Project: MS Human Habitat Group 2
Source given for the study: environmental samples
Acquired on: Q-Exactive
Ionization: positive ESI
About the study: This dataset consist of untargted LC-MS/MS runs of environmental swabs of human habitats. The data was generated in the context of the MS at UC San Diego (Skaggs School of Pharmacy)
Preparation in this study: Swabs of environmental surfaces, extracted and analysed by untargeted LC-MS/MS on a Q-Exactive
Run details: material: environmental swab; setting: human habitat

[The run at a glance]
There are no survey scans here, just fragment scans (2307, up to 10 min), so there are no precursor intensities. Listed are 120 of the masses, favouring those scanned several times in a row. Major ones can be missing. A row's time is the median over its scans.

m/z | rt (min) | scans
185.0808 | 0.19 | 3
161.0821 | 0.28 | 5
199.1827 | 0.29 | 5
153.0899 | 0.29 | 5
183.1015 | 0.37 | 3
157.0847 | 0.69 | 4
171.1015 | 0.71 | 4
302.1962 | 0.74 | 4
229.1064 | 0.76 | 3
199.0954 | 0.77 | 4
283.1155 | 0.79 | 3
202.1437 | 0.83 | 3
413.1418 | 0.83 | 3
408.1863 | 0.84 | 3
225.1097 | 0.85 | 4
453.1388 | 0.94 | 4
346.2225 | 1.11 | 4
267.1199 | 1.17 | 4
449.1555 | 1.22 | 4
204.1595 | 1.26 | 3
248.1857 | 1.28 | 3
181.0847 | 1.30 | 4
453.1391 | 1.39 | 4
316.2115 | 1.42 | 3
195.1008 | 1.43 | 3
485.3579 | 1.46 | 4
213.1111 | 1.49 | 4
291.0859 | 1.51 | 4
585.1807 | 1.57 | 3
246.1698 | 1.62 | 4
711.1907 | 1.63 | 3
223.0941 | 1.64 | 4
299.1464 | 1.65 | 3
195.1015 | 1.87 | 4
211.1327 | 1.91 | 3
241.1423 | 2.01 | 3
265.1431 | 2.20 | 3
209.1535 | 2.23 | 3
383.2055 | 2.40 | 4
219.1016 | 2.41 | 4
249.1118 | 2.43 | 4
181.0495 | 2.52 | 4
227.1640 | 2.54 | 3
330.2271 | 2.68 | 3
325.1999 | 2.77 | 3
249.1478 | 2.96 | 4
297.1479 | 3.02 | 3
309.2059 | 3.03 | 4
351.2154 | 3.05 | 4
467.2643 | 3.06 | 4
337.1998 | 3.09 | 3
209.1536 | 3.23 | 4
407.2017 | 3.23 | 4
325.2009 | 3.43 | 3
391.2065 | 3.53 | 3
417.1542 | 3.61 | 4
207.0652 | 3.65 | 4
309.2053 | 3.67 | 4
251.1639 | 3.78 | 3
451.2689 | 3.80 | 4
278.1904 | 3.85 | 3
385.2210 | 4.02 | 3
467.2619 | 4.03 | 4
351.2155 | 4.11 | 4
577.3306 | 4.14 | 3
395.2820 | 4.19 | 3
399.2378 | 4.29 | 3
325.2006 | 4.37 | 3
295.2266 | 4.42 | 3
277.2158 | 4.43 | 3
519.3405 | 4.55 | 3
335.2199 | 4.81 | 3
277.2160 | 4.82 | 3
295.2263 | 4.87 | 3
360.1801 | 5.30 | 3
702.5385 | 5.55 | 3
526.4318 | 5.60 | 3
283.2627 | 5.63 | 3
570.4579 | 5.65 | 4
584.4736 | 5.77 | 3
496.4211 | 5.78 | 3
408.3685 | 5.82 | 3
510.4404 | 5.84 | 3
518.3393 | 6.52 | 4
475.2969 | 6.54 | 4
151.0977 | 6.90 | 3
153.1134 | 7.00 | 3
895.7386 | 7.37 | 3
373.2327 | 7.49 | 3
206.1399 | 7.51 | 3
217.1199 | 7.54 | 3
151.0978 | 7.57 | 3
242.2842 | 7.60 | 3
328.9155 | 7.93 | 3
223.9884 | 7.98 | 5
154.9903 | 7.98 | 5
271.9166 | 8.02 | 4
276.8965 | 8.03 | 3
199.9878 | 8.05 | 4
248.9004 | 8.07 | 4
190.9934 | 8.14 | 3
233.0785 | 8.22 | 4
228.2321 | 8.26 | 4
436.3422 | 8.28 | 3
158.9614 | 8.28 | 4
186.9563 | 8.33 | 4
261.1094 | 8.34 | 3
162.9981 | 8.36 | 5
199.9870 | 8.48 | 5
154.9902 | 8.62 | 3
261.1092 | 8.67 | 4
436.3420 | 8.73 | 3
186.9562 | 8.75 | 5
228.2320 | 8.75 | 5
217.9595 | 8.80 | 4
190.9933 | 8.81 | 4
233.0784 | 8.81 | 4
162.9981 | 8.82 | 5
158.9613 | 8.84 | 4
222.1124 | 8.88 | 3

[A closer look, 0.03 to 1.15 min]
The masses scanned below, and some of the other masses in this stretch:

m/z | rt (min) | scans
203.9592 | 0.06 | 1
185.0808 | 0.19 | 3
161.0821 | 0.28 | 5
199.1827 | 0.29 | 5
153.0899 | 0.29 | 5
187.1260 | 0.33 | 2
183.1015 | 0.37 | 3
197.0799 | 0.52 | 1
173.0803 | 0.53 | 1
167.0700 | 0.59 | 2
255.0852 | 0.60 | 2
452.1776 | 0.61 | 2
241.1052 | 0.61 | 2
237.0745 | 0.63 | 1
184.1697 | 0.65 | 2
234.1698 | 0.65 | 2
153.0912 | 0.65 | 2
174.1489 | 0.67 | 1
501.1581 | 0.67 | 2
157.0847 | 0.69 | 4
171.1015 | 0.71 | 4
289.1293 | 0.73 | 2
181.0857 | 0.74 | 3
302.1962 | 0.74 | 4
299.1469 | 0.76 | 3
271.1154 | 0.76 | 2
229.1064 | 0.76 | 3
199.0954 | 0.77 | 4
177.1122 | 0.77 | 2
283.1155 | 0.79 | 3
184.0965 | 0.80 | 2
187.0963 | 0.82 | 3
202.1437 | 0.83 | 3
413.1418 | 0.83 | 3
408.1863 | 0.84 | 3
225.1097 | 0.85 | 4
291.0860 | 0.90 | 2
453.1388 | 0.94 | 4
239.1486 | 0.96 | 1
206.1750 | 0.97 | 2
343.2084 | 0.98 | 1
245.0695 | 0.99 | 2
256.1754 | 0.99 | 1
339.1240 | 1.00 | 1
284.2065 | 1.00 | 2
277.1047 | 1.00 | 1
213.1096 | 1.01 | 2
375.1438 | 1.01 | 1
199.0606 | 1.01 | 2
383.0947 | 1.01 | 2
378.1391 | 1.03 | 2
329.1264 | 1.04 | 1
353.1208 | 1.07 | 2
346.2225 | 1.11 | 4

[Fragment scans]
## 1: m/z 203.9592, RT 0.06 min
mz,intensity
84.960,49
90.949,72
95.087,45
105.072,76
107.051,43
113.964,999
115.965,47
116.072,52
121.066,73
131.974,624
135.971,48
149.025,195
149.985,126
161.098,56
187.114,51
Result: Likely inorganic or metal-containing ion.

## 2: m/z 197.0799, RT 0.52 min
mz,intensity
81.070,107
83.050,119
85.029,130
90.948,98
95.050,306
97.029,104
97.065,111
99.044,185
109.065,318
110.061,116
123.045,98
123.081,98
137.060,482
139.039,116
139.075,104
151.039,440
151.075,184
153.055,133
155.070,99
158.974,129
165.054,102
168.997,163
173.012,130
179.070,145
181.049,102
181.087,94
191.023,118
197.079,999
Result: Mass differences fit H2O to 179.070, CH2O2 to 151.075, C2H6O to 151.039, C2H4O2 to 137.060. Fragments with one fitting formula: 109.065 C7H9O+, 99.044 C5H7O2+, 95.050 C6H7O+, 85.029 C4H5O2+, 83.050 C5H7O+. Tentative formulas, best first: C10H13O4+, score 0.79. Top candidate: [M+H]+ of C10H12O4.

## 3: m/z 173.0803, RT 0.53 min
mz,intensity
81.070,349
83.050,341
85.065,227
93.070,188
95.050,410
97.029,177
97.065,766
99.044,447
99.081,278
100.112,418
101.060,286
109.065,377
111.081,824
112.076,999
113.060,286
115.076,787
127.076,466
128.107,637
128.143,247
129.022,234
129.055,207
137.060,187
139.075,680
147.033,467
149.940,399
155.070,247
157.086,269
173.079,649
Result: Mass differences fit CH2O2 to 127.076, C2H4O2 to 113.060, CH2O2 + H2O to 109.065, C2H2O3 to 99.081. Fragments with one fitting formula: 127.076 C7H11O2+, 115.076 C6H11O2+, 112.076 C6H10NO+, 111.081 C7H11O+, 97.065 C6H9O+.

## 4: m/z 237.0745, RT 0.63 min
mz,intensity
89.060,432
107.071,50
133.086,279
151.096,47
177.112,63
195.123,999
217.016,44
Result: Fragments with one fitting formula: 107.071 C4H11O3+, 89.060 C4H9O2+. Possible markers: 89.060 (polyethylene glycol unit).

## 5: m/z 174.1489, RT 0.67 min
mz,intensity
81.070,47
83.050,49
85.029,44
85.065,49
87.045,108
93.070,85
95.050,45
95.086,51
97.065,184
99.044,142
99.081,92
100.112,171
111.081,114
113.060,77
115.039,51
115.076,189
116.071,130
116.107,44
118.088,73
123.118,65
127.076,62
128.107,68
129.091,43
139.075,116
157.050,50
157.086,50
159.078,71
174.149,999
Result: Mass differences fit C2H7N to 129.091, C2H6O to 128.107, C3H9N to 115.076. Ion C9H20NO2+, likely [M+H]+ of C9H19NO2; structure open.

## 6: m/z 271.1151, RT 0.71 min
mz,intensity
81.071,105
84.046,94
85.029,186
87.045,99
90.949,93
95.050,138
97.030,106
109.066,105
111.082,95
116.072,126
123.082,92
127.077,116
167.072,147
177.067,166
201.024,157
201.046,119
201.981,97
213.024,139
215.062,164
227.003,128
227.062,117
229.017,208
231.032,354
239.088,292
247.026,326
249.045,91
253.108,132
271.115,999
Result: Fragments with one fitting formula: 85.029 C4H5O2+.

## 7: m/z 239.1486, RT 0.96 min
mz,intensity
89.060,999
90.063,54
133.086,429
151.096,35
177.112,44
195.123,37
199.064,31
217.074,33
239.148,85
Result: [M+H]+ of C10H22O6, probably pentaethylene glycol, OCCOCCOCCOCCOCCO.
Ranked candidates for C10H22O6 [M+H]+:
- pentaethylene glycol, OCCOCCOCCOCCOCCO: 82%
- not listed: 18%

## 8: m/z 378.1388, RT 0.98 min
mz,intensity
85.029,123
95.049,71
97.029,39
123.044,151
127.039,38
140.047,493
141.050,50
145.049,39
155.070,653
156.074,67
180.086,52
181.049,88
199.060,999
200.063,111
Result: [M+NH4]+ of C15H20O10: Glucosyringic acid, COc1cc(C(=O)O)cc(OC)c1OC1OC(CO)C(O)C(O)C1O, or an isomer much like it. Class: Tannins.
Ranked candidates for C15H20O10 [M+NH4]+:
- Glucosyringic acid, COc1cc(C(=O)O)cc(OC)c1OC1OC(CO)C(O)C(O)C1O: 40%
- Benzoic acid + 1O, 2MeO, O-Hex, COc1cc(C(=O)OC2OC(CO)C(O)C(O)C2O)cc(OC)c1O: 12%
- not listed: 48%

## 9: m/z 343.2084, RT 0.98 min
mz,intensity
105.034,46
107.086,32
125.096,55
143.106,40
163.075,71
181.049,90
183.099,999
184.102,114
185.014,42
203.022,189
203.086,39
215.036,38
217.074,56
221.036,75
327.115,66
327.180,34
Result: Ion formula probably C16H32NaO6+.

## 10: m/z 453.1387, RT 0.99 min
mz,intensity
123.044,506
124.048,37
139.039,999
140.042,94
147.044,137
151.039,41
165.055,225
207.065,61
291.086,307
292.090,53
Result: Mass differences fit C6H10O5 to 291.086. Tentatively Catechin 7-O-glucopyranoside, OCC1OC(Oc2cc(O)c3c(c2)OC(c2ccc(O)c(O)c2)C(O)C3)C(O)C(O)C1O or a related isomer (C21H24O11, [M+H]+). Class: Flavonoids.

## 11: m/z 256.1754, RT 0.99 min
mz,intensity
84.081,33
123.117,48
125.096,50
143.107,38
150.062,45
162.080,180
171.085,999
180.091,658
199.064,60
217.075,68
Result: Composition C10H26NO6+; not identified further. A better scan would help confirm this.

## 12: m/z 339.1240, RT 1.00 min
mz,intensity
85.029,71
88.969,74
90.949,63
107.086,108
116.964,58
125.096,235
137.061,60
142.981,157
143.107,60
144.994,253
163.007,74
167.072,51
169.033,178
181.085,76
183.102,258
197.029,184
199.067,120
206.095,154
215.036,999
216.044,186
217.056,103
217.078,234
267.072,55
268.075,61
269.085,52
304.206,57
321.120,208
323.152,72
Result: Fragments with one fitting formula: 143.107 C8H15O2+.

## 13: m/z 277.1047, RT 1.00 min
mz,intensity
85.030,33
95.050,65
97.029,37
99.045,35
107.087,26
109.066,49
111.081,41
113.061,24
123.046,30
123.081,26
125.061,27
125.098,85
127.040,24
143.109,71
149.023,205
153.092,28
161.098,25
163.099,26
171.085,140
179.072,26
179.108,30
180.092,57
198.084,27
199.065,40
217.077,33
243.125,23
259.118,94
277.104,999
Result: Appears at about the same time as scan 7, and the two masses fit one molecule, C10H22O6, as [M+H]+ there and [M+K]+ here. Going by this scan only: Ion formula probably C13H18NaO5+. A better scan would help confirm this.

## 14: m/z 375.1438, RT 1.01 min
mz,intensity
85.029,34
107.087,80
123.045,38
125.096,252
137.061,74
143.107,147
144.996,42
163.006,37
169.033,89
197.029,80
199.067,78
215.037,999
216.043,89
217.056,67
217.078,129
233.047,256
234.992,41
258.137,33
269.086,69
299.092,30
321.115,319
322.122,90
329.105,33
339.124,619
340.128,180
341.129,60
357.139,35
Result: Mass differences fit 2 H2O to 339.124. Fragments with one fitting formula: 143.107 C8H15O2+.

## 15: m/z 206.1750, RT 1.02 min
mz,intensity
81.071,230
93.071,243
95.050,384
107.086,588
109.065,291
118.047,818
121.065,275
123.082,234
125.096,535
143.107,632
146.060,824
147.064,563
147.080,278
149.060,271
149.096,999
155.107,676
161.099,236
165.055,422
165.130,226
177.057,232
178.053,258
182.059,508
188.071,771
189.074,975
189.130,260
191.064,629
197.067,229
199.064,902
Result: Ion formula probably C10H24NO3+. Much of the strong signal is not assigned to this ion.

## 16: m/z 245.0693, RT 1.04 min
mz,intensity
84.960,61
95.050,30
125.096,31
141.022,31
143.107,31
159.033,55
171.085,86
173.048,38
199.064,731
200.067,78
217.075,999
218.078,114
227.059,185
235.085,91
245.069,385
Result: Likely metal adduct ion.

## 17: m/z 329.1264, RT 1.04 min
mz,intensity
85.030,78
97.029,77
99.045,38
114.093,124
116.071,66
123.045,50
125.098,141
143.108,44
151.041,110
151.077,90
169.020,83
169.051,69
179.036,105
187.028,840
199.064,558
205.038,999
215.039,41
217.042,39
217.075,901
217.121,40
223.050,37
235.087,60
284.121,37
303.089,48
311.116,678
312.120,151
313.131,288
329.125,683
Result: Mass differences fit H2O to 311.116. Fragments with one fitting formula: 116.071 C5H10NO2+.

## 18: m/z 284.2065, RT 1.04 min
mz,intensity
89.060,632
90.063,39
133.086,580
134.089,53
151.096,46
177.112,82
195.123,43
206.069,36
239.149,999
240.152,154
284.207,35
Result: Mass differences fit C2H7N to 239.149. [M+NH4]+ of C12H26O6; best candidate, uncertain: 3,6,9,12,15-Pentaoxaheptadecan-1-ol, CCOCCOCCOCCOCCOCCO. Class: Organooxygen compounds.
Ranked candidates for C12H26O6 [M+NH4]+:
- 3,6,9,12,15-Pentaoxaheptadecan-1-ol, CCOCCOCCOCCOCCOCCO: 54%
- not listed: 46%

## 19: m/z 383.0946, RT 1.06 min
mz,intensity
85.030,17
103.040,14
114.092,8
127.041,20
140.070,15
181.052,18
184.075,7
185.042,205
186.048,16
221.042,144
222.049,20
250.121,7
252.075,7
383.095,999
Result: Comes out with scan 8, and together they fit one molecule, C15H20O10, as [M+NH4]+ there and [M+Na]+ here. Going by this scan only: Mass differences fit C6H10O5 to 221.042. [M+Na]+ of C15H20O10; probably Benzoic acid + 1O, 2MeO, O-Hex, COc1cc(C(=O)OC2OC(CO)C(O)C(O)C2O)cc(OC)c1O or a near isomer.
Ranked candidates for C15H20O10 [M+Na]+:
- Benzoic acid + 1O, 2MeO, O-Hex, COc1cc(C(=O)OC2OC(CO)C(O)C(O)C2O)cc(OC)c1O: 13%
- Glucosyringic acid, COc1cc(C(=O)O)cc(OC)c1OC1OC(CO)C(O)C(O)C1O: 4%
- not listed: 83%

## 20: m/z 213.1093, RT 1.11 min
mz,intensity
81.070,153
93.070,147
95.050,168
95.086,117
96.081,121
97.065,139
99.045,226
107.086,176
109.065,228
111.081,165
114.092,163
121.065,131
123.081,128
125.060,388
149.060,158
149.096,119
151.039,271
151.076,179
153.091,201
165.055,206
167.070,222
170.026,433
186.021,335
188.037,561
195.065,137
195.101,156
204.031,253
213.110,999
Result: Ion formula probably C9H18NaO4+.

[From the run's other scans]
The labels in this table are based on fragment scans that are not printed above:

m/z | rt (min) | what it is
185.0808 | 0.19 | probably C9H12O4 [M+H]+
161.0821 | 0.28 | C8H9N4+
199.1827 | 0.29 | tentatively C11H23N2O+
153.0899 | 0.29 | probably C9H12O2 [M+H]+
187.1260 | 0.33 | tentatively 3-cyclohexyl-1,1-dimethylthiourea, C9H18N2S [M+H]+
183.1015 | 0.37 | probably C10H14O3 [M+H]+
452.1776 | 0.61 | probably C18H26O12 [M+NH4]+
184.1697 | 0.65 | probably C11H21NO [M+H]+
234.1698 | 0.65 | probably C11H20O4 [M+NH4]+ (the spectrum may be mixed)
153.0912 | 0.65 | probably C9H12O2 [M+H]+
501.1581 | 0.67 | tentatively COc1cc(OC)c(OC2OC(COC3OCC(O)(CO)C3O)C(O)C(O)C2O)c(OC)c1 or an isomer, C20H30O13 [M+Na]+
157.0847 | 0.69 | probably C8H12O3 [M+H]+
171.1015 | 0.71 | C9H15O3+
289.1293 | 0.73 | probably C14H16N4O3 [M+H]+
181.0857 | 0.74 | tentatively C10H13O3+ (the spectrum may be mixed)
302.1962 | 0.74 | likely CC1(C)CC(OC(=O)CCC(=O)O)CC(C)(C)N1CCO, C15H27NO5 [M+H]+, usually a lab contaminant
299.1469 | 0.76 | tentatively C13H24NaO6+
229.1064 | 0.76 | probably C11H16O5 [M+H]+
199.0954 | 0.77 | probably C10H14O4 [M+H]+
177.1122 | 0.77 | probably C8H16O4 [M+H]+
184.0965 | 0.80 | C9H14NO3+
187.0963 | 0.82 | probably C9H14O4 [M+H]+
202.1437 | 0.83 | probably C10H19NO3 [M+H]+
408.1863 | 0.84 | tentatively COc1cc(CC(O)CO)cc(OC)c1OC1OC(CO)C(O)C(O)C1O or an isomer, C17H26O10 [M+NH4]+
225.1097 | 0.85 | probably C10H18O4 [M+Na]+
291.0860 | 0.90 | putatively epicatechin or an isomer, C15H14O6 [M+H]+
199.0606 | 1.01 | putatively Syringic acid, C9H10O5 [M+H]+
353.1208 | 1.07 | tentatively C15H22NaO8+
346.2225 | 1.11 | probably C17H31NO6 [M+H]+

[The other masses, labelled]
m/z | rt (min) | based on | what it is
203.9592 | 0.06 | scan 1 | probably an inorganic or metal-containing ion
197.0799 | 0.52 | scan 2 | unknown
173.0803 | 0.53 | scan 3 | unknown
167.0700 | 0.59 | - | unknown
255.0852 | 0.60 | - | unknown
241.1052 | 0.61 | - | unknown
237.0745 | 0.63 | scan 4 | unknown
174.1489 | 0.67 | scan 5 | probably C9H19NO2 [M+H]+
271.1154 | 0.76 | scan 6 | unknown
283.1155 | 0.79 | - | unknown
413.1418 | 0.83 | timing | probably [M+Na]+ of the molecule that gives 408.1863 (tentatively COc1cc(CC(O)CO)cc(OC)c1OC1OC(CO)C(O)C(O)C1O or an isomer)
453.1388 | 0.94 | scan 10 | tentatively Catechin 7-O-glucopyranoside or an isomer, C21H24O11 [M+H]+
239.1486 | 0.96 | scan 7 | likely pentaethylene glycol, C10H22O6 [M+H]+, usually a lab contaminant
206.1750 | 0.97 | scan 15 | tentatively C10H24NO3+ (the spectrum may be mixed)
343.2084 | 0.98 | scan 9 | tentatively C16H32NaO6+
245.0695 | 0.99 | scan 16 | probably a metal adduct ion
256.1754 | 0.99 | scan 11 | probably C10H26NO6+
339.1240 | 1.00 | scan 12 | unknown
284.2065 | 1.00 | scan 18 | tentatively 3,6,9,12,15-Pentaoxaheptadecan-1-ol, C12H26O6 [M+NH4]+, usually a lab contaminant
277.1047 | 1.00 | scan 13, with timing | tentatively C13H18NaO5+, though it may just be [M+K]+ of the molecule that gives 239.1486 (likely pentaethylene glycol), usually a lab contaminant
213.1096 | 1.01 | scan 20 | tentatively C9H18NaO4+
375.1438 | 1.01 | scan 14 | unknown
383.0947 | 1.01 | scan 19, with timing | likely Benzoic acid + 1O, 2MeO, O-Hex or an isomer, C15H20O10 [M+Na]+, though it may just be [M+Na]+ of the molecule that gives 378.1391 (Glucosyringic acid or an isomer)
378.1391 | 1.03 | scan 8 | Glucosyringic acid or an isomer, C15H20O10 [M+NH4]+
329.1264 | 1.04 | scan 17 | unknown

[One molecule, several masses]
- At 0.84 min, 2 masses probably come from one molecule, tentatively COc1cc(CC(O)CO)cc(OC)c1OC1OC(CO)C(O)C(O)C1O or an isomer (C17H26O10): 408.1863 [M+NH4]+ and 413.1418 [M+Na]+.